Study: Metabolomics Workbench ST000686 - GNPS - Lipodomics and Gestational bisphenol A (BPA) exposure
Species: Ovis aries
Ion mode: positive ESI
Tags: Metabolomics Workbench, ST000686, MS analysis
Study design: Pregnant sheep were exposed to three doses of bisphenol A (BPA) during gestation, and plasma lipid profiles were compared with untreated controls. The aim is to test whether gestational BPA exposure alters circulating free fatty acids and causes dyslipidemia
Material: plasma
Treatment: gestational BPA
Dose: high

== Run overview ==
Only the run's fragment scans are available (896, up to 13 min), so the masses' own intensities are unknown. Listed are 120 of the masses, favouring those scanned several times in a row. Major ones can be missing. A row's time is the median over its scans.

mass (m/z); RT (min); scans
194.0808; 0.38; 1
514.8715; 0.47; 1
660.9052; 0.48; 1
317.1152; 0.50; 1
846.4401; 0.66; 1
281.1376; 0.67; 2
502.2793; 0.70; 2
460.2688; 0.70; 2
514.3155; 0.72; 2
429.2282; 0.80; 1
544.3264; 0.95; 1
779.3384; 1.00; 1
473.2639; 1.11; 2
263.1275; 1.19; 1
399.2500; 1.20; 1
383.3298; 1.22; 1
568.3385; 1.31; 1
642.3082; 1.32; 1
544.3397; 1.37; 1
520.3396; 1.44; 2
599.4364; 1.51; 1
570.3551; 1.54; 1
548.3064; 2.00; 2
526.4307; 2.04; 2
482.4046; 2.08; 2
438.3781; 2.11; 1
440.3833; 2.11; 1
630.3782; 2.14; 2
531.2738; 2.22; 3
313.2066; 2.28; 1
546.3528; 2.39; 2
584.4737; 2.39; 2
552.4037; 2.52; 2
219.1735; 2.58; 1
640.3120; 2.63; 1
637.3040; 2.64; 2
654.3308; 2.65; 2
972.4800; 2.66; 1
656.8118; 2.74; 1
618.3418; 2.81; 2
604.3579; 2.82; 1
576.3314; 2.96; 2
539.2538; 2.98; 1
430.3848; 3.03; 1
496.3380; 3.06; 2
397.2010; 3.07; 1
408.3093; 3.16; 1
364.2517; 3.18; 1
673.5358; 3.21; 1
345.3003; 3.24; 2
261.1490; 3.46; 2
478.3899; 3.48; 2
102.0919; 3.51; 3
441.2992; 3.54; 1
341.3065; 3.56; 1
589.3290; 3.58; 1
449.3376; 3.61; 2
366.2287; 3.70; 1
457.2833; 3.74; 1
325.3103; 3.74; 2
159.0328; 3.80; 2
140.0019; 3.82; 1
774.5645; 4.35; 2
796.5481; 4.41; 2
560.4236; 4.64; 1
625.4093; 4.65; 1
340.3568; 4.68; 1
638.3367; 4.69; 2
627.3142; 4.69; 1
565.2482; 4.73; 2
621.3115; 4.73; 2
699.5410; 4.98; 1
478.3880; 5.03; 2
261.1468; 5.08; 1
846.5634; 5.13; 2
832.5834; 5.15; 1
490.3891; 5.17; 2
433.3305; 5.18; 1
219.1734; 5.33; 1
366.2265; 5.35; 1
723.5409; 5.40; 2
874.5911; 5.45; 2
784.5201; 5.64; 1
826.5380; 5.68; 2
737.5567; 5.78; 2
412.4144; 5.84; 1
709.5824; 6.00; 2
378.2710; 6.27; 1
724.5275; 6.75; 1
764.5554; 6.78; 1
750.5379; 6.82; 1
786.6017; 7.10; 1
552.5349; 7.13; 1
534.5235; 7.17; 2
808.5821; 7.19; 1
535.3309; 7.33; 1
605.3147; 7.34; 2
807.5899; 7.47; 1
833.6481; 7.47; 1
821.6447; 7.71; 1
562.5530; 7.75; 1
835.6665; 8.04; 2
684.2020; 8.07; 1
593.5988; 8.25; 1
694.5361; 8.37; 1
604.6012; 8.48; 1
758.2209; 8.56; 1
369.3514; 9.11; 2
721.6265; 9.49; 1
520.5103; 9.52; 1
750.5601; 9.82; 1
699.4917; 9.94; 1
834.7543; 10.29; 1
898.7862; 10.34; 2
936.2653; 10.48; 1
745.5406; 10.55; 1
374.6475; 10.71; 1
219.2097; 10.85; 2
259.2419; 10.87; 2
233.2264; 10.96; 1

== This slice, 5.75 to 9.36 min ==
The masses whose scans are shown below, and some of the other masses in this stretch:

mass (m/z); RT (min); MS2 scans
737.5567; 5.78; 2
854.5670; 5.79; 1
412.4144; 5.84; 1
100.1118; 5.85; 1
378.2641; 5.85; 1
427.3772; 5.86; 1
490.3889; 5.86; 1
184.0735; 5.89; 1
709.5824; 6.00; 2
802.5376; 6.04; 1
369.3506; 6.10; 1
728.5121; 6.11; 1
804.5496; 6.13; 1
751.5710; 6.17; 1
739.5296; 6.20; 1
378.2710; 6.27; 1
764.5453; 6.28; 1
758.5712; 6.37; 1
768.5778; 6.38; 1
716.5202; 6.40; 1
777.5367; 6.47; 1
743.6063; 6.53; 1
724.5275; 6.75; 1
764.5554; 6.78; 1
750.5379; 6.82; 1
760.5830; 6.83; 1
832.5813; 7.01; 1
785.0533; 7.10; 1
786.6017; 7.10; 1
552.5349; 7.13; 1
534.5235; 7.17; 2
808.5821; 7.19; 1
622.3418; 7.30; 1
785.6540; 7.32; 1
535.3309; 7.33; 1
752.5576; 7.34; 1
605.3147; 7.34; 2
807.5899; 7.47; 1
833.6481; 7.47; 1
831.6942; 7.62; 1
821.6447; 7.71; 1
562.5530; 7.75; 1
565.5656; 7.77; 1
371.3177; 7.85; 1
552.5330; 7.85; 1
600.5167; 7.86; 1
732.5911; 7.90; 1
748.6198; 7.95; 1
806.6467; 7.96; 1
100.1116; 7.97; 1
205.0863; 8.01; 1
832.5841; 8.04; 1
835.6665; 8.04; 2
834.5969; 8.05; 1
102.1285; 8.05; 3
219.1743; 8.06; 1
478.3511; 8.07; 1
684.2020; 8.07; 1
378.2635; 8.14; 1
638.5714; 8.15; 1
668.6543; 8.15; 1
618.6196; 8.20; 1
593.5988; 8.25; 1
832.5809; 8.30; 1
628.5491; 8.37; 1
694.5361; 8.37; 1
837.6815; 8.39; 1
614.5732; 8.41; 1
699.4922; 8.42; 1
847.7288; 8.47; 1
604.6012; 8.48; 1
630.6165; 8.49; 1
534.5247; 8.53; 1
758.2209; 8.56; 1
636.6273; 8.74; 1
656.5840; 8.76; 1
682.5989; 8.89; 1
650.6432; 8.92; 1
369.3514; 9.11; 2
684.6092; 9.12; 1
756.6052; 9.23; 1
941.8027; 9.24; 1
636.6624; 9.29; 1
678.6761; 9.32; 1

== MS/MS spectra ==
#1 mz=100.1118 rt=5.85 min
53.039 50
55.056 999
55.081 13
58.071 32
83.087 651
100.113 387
Ion formula probably C6H14N+. A better scan would help confirm this.

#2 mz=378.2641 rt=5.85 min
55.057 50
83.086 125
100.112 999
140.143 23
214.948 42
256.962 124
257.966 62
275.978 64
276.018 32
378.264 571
C22H36NO4+; most likely C22H35NO4 as [M+H]+. No structure assigned. Confidence 0.93. Likely class: Benzene and substituted derivatives.
Peak formulas, by exact mass: 378.264: C22H36NO4+ precursor; 100.112: C6H14N+; 83.086: C6H11+

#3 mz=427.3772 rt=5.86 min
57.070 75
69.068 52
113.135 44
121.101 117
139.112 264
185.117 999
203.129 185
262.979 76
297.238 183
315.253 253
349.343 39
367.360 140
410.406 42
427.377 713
C26H51O4+; most likely C26H50O4 as [M+H]+. No structure assigned. Confidence 0.99. Likely class: Fatty Acyls.
Peak formulas, by exact mass: 427.377: C26H51O4+ precursor; 315.253: C18H35O4+; 185.117: C10H17O3+; 139.112: C9H15O+; 121.101: C9H13+; 57.070: C4H9+

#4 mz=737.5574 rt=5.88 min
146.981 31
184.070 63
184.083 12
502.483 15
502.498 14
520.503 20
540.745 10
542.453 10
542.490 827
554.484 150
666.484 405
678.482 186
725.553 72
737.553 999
C40H79N2NaO6P+; most likely C40H79N2O6P as [M+Na]+. No structure assigned. A better scan would help confirm this. Confidence 0.82.
Peak formulas, by exact mass: 737.553: C40H79N2NaO6P+ precursor; 678.482: C37H70NNaO6P+ loss of C3H9N

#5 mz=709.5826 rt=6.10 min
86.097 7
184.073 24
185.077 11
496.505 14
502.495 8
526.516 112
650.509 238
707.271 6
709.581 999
Formula candidates: C38H82N2O7P+, score 0.18. Mass differences fit C3H9N to 650.509.

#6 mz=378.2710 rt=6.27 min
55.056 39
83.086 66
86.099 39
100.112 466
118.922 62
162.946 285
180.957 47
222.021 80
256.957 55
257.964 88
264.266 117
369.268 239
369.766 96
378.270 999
Small ions: 100.112 C6H14N+, 83.086 C6H11+.

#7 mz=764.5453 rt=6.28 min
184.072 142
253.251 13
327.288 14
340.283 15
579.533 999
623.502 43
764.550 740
Fragments are those of a phosphatidylserine. Mass fits PS 34:0, C40H78NO10P, as [M+H]+.
Peak formulas, by exact mass: 764.550: C40H79NO10P+ precursor; 579.533: C37H71O4+

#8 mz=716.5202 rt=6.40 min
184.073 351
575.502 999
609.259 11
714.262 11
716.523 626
Ion formula probably C39H75NO8P+. Confidence 0.87. Likely class: Glycerophospholipids.
Peak formulas, by exact mass: 716.523: C39H75NO8P+ precursor; 575.502: C37H67O4+; 184.073: C5H15NO4P+

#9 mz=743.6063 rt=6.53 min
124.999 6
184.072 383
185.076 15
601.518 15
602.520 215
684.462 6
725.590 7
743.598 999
SM 37:2;O2, C42H83N2O6P, [M+H]+; sphingomyelin by its class-specific fragments.
Peak formulas, by exact mass: 743.598: C42H84N2O6P+ precursor; 184.072: C5H15NO4P+

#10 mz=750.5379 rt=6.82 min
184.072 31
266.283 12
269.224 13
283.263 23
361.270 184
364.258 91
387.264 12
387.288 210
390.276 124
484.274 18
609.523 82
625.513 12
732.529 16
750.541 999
The ion is C43H77NO7P+. Confidence 0.99.
Peak formulas, by exact mass: 750.541: C43H77NO7P+ precursor; 732.529: C43H75NO6P+ loss of H2O; 609.523: C41H69O3+; 387.288: C25H39O3+; 364.258: C18H39NO4P+; 361.270: C23H37O3+; 283.263: C18H35O2+; 269.224: C20H29+; 266.283: C18H36N+; 184.072: C5H15NO4P+

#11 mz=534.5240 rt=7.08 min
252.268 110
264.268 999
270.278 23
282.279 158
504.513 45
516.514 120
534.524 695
The ion is C35H68NO2+. Confidence 1.00.
Peak formulas, by exact mass: 534.524: C35H68NO2+ precursor; 516.514: C35H66NO+ loss of H2O; 504.513: C34H66NO+ loss of CH2O; 282.279: C18H36NO+; 264.268: C18H34N+; 252.268: C17H34N+

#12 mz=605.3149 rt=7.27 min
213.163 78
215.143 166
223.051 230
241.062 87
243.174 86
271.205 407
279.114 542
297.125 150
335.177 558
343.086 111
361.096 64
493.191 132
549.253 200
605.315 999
C33H50O6P2, [M+H]+: Bis (2,4-di-tert-butylphenyl) pentaerythritol diphosphite or an isomer (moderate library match). CC(C)(C)c1ccc(OP2OCC3(CO2)COP(Oc2ccc(C(C)(C)C)cc2C(C)(C)C)OC3)c(C(C)(C)C)c1.
Peak formulas, by exact mass: 605.315: C33H51O6P2+ precursor; 335.177: C19H28O3P+; 271.205: C19H27O+; 243.174: C17H23O+; 223.051: C11H12O3P+; 215.143: C15H19O+; 213.163: C16H21+

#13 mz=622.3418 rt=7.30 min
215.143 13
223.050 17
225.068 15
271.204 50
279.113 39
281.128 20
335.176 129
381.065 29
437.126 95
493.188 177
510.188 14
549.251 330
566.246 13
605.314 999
Appears at about the same time as scan 12, and together they fit one molecule, C33H50O6P2, as [M+H]+ there and [M+NH4]+ here. Likely Bis (2,4-di-tert-butylphenyl) pentaerythritol diphosphite, CC(C)(C)c1ccc(OP2OCC3(CO2)COP(Oc2ccc(C(C)(C)C)cc2C(C)(C)C)OC3)c(C(C)(C)C)c1 (C33H50O6P2, [M+NH4]+). Confidence 0.71.
Candidates for C33H50O6P2 [M+NH4]+, with the chance of each: Bis (2,4-di-tert-butylphenyl) pentaerythritol diphosphite, CC(C)(C)c1ccc(OP2OCC3(CO2)COP(Oc2ccc(C(C)(C)C)cc2C(C)(C)C)OC3)c(C(C)(C)C)c1: 71%; something else: 29%
Peak formulas, by exact mass: 605.314: C33H51O6P2+ loss of NH3; 549.251: C29H43O6P2+ loss of C4H11N; 493.188: C25H35O6P2+; 437.126: C21H27O6P2+; 271.204: C19H27O+

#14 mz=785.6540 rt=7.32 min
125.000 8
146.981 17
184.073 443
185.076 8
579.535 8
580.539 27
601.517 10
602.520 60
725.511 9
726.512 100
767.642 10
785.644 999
Lipid SM 40:2;O2 (C45H89N2O6P, [M+H]+); chains and positions are not fixed. Confidence 0.98.
Peak formulas, by exact mass: 785.644: C45H90N2O6P+ precursor; 184.073: C5H15NO4P+

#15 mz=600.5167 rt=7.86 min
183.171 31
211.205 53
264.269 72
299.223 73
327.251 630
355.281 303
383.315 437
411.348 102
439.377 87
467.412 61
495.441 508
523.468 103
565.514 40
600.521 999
triacylglycerol; TG 32:0; C35H66O6; [M+NH4]+.
Peak formulas, by exact mass: 600.521: C35H70NO6+ precursor; 523.468: C33H63O4+ loss of C2H7NO2; 495.441: C31H59O4+; 439.377: C27H51O4+; 411.348: C25H47O4+; 383.315: C23H43O4+; 355.281: C21H39O4+; 327.251: C19H35O4+; 299.223: C20H29NO+•; 264.269: C18H34N+; 211.205: C14H27O+

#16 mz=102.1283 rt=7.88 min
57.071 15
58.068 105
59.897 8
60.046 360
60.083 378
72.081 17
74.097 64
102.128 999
Ion formula probably C6H16N+.

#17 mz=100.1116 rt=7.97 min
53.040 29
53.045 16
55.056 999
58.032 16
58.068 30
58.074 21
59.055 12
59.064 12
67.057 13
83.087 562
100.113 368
The ion is C6H14N+. A better scan would help confirm this. Much of the strong signal is not assigned to this ion.

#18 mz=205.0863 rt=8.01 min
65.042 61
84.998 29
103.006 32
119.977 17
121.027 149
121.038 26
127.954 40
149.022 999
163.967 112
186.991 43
[M+H-H2O]+ of C12H14O4; probably Monobutyl phthalate, CCCCOC(=O)c1ccccc1C(=O)O or a near isomer. Confidence 0.82. Likely class: Benzene and substituted derivatives.
Candidates for C12H14O4 [M+H-H2O]+, with the chance of each: Monobutyl phthalate, CCCCOC(=O)c1ccccc1C(=O)O: 39%; something else: 61%
Peak formulas, by exact mass: 149.022: C8H5O3+ loss of C4H8; 121.027: C7H5O2+ loss of C5H8O

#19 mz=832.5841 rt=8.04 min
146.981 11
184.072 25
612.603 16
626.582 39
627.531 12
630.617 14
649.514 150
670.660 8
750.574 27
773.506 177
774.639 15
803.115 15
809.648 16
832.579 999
C46H84NNaO8P+; most likely C46H84NO8P as [M+Na]+. No structure assigned. Confidence 0.77.
Peak formulas, by exact mass: 832.579: C46H84NNaO8P+ precursor; 773.506: C43H75NaO8P+ loss of C3H9N; 146.981: C2H5NaO4P+

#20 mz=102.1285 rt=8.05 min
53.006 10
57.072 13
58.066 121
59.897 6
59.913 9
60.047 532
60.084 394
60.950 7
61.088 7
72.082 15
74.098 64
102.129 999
Ion formula probably C6H16N+.

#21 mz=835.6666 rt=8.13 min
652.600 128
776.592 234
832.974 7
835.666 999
Likely the lipid SM 42:2;O2 (C47H93N2O6P, [M+Na]+). Confidence 0.82.
Peak formulas, by exact mass: 835.666: C47H93N2NaO6P+ precursor; 776.592: C44H84NNaO6P+ loss of C3H9N

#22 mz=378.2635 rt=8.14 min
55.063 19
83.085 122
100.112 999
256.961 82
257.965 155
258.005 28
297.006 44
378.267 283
C22H36NO4+; most likely C22H35NO4 as [M+H]+. No structure assigned. Confidence 0.93.
Peak formulas, by exact mass: 378.267: C22H36NO4+ precursor; 100.112: C6H14N+; 83.085: C6H11+

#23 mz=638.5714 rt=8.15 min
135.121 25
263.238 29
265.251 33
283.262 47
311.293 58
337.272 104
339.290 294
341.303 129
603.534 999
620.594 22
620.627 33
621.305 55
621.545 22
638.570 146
Level 3: DG 36:2 | C39H72O5 | [M+NH4]+.
Peak formulas, by exact mass: 638.570: C39H76NO5+ precursor; 603.534: C39H71O4+ loss of H2O + NH3; 341.303: C21H41O3+; 339.290: C21H39O3+; 337.272: C21H37O3+; 311.293: C20H39O2+; 283.262: C18H35O2+

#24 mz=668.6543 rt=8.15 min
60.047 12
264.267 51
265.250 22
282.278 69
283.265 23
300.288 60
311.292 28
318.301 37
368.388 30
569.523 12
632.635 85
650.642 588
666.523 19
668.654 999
C42H86NO4+; most likely C42H85NO4 as [M+H]+. No structure assigned. Confidence 0.97. Likely class: Sphingolipids.
Peak formulas, by exact mass: 668.654: C42H86NO4+ precursor; 650.642: C42H84NO3+ loss of H2O; 632.635: C42H82NO2+ loss of 2 H2O; 368.388: C24H50NO+; 318.301: C18H40NO3+; 311.292: C20H39O2+; 300.288: C18H38NO2+; 282.278: C18H36NO+; 264.267: C18H34N+

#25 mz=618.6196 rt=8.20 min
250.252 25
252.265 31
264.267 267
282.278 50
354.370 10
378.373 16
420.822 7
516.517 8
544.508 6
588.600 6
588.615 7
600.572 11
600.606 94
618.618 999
The ion is C41H80NO2+. Confidence 1.00. Likely class: Sphingolipids.
Peak formulas, by exact mass: 618.618: C41H80NO2+ precursor; 600.606: C41H78NO+ loss of H2O; 378.373: C25H48NO+; 282.278: C18H36NO+; 264.267: C18H34N+; 250.252: C17H32N+

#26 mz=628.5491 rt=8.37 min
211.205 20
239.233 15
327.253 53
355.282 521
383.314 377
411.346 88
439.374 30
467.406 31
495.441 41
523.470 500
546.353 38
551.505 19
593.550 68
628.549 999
[M+NH4]+ of TG 34:0, C37H70O6 (rule-based lipid annotation).
Peak formulas, by exact mass: 628.549: C37H74NO6+ precursor; 523.470: C33H63O4+; 495.441: C31H59O4+; 467.406: C29H55O4+; 439.374: C27H51O4+; 411.346: C25H47O4+; 383.314: C23H43O4+; 355.282: C21H39O4+; 327.253: C19H35O4+

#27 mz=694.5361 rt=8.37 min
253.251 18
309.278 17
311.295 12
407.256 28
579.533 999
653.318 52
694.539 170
The ion is C37H77NO8P+.

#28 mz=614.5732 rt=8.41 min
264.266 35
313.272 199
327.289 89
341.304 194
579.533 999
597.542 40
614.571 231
C37H76NO5+; most likely C37H72O5 as [M+NH4]+. No structure assigned. Confidence 0.91. Likely class: Glycerolipids.
Peak formulas, by exact mass: 614.571: C37H76NO5+ precursor; 579.533: C37H71O4+ loss of H2O + NH3; 341.304: C21H41O3+; 327.289: C20H39O3+; 313.272: C19H37O3+

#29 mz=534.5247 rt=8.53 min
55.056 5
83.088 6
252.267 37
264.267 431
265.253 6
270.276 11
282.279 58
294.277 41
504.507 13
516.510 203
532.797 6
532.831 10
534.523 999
The fragments point to ceramide: Cer 18:1;O2/17:0, C35H69NO3, [M+H-H2O]+.
Peak formulas, by exact mass: 534.523: C35H68NO2+ precursor; 516.510: C35H66NO+ loss of H2O; 294.277: C19H36NO+; 282.279: C18H36NO+; 264.267: C18H34N+; 252.267: C17H34N+

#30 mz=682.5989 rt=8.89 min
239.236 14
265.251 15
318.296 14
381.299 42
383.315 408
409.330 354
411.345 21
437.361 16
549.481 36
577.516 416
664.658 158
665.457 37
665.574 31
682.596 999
triacylglycerol; TG 38:1; C41H76O6; [M+NH4]+.
Peak formulas, by exact mass: 682.596: C41H80NO6+ precursor; 577.516: C37H69O4+; 411.345: C25H47O4+; 409.330: C25H45O4+; 383.315: C23H43O4+; 381.299: C23H41O4+

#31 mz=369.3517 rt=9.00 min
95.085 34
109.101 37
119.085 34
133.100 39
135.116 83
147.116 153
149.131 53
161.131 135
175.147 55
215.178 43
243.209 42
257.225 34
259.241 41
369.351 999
The ion is C27H45+. Confidence 1.00.
Peak formulas, by exact mass: 369.351: C27H45+ precursor; 259.241: C19H31+; 257.225: C19H29+; 243.209: C18H27+; 215.178: C16H23+; 175.147: C13H19+; 161.131: C12H17+; 149.131: C11H17+; 147.116: C11H15+; 135.116: C10H15+; 133.100: C10H13+; 119.085: C9H11+; 109.101: C8H13+; 95.085: C7H11+

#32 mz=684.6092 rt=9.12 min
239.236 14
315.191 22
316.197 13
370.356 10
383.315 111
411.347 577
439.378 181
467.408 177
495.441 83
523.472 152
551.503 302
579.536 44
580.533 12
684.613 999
C41H82NO6+; most likely C41H78O6 as [M+NH4]+. No structure assigned. Confidence 0.99.
Peak formulas, by exact mass: 684.613: C41H82NO6+ precursor; 551.503: C35H67O4+; 523.472: C33H63O4+; 495.441: C31H59O4+; 467.408: C29H55O4+; 439.378: C27H51O4+; 411.347: C25H47O4+; 383.315: C23H43O4+

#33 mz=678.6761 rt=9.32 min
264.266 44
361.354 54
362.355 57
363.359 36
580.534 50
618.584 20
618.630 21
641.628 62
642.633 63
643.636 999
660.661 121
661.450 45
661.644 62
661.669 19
A weak lead: Cer 44:1;O2, C44H87NO3, [M+H]+. Confidence 0.64.
Peak formulas, by exact mass: 661.644: C44H85O3+ loss of NH3; 660.661: C44H86NO2+ loss of H2O; 643.636: C44H83O2+ loss of H2O + NH3; 264.266: C18H34N+

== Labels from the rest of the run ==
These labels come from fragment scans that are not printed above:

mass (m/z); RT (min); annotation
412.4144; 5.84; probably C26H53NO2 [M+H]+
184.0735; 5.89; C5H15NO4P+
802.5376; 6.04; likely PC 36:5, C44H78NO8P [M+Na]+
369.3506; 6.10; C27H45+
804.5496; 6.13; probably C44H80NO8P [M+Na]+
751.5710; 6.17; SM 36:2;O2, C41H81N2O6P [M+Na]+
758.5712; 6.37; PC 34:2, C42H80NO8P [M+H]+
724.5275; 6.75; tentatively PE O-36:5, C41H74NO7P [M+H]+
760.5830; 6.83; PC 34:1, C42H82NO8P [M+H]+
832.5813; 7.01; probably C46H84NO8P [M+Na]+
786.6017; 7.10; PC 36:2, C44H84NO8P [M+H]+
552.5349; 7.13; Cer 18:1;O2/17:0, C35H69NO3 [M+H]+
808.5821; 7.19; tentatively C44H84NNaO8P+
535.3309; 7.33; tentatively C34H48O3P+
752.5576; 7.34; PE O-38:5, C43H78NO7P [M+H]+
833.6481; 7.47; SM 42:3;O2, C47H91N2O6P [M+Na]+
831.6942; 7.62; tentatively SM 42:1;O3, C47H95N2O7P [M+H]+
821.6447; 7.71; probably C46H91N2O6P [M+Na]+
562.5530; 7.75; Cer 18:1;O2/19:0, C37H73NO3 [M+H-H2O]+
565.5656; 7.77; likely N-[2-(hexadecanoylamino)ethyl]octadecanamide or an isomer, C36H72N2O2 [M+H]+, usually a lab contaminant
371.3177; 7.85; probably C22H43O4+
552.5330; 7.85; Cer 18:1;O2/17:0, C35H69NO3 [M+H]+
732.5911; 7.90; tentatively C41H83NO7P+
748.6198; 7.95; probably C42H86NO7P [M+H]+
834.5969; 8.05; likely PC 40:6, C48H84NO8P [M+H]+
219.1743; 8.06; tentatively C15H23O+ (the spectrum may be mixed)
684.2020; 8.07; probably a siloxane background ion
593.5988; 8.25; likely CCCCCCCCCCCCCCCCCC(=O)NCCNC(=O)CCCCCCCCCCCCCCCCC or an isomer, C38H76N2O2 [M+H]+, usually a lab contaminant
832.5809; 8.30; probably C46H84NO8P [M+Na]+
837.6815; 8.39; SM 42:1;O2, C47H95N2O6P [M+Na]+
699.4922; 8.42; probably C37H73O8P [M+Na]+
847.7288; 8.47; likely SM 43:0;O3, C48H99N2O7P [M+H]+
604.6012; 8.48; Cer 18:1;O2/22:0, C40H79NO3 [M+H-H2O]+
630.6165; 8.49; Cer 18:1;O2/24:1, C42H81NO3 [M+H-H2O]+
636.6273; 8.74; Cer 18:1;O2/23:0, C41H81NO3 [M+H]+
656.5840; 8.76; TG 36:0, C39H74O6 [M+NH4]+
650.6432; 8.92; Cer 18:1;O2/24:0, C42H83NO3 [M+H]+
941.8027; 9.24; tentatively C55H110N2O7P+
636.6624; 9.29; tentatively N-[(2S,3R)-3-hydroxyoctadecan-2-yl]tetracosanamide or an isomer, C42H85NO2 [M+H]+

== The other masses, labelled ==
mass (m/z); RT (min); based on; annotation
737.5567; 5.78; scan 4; probably C40H79N2O6P [M+Na]+
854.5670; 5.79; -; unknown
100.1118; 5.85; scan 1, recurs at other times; tentatively C6H14N+ (perhaps background, or a peak's tail)
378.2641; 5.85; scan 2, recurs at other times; probably C22H35NO4 [M+H]+ (perhaps background, or a peak's tail)
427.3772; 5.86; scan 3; probably C26H50O4 [M+H]+
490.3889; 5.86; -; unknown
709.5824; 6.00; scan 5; unknown
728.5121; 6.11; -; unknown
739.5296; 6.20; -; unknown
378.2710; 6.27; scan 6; unknown
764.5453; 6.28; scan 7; PS 34:0, C40H78NO10P [M+H]+
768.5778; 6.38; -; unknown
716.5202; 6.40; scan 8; tentatively C39H75NO8P+
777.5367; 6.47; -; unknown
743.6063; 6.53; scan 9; SM 37:2;O2, C42H83N2O6P [M+H]+
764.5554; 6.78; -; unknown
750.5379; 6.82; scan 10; C43H77NO7P+
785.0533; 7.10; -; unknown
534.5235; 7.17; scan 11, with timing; probably [M+H-H2O]+ of the molecule that gives 552.5349 (Cer 18:1;O2/17:0)
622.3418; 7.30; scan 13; likely Bis (2,4-di-tert-butylphenyl) pentaerythritol diphosphite, C33H50O6P2 [M+NH4]+, usually a lab contaminant
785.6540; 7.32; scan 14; SM 40:2;O2, C45H89N2O6P [M+H]+
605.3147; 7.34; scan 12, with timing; probably [M+H]+ of the molecule that gives 622.3418 (C33H50O6P2), usually a lab contaminant
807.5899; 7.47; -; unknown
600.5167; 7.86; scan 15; TG 32:0, C35H66O6 [M+NH4]+
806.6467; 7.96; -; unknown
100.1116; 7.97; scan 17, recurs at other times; probably C6H14N+ (the spectrum may be mixed) (perhaps background, or a peak's tail)
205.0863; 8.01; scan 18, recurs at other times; likely Monobutyl phthalate or an isomer, C12H14O4 [M+H-H2O]+, usually a lab contaminant (perhaps background, or a peak's tail)
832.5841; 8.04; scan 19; probably C46H84NO8P [M+Na]+
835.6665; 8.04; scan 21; likely SM 42:2;O2, C47H93N2O6P [M+Na]+
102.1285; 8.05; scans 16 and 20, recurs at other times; tentatively C6H16N+ (perhaps background, or a peak's tail)
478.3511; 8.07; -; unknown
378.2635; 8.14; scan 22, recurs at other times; probably C22H35NO4 [M+H]+ (perhaps background, or a peak's tail)
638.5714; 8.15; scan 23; DG 36:2, C39H72O5 [M+NH4]+
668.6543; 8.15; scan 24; probably C42H85NO4 [M+H]+
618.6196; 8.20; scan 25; C41H80NO2+
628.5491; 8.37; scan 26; TG 34:0, C37H70O6 [M+NH4]+
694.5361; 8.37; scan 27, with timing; probably [M+NH4]+ of the molecule that gives 699.4922 (C37H73O8P)
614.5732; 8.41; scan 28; probably C37H72O5 [M+NH4]+
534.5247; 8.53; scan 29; Cer 18:1;O2/17:0, C35H69NO3 [M+H-H2O]+
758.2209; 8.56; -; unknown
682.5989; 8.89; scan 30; TG 38:1, C41H76O6 [M+NH4]+
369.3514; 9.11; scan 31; C27H45+
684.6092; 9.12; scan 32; probably C41H78O6 [M+NH4]+
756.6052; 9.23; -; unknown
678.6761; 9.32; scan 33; tentatively Cer 44:1;O2, C44H87NO3 [M+H]+

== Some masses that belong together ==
- At 7.13 min, 2 masses probably come from one molecule, Cer 18:1;O2/17:0 (C35H69NO3): 552.5349 [M+H]+ and 534.5235 [M+H-H2O]+.
- At 7.30 min, 2 masses probably come from one molecule, likely Bis (2,4-di-tert-butylphenyl) pentaerythritol diphosphite (C33H50O6P2), usually a lab contaminant: 622.3418 [M+NH4]+ and 605.3147 [M+H]+.
- At 8.42 min, 2 masses probably come from one molecule, C37H73O8P: 699.4922 [M+Na]+ and 694.5361 [M+NH4]+.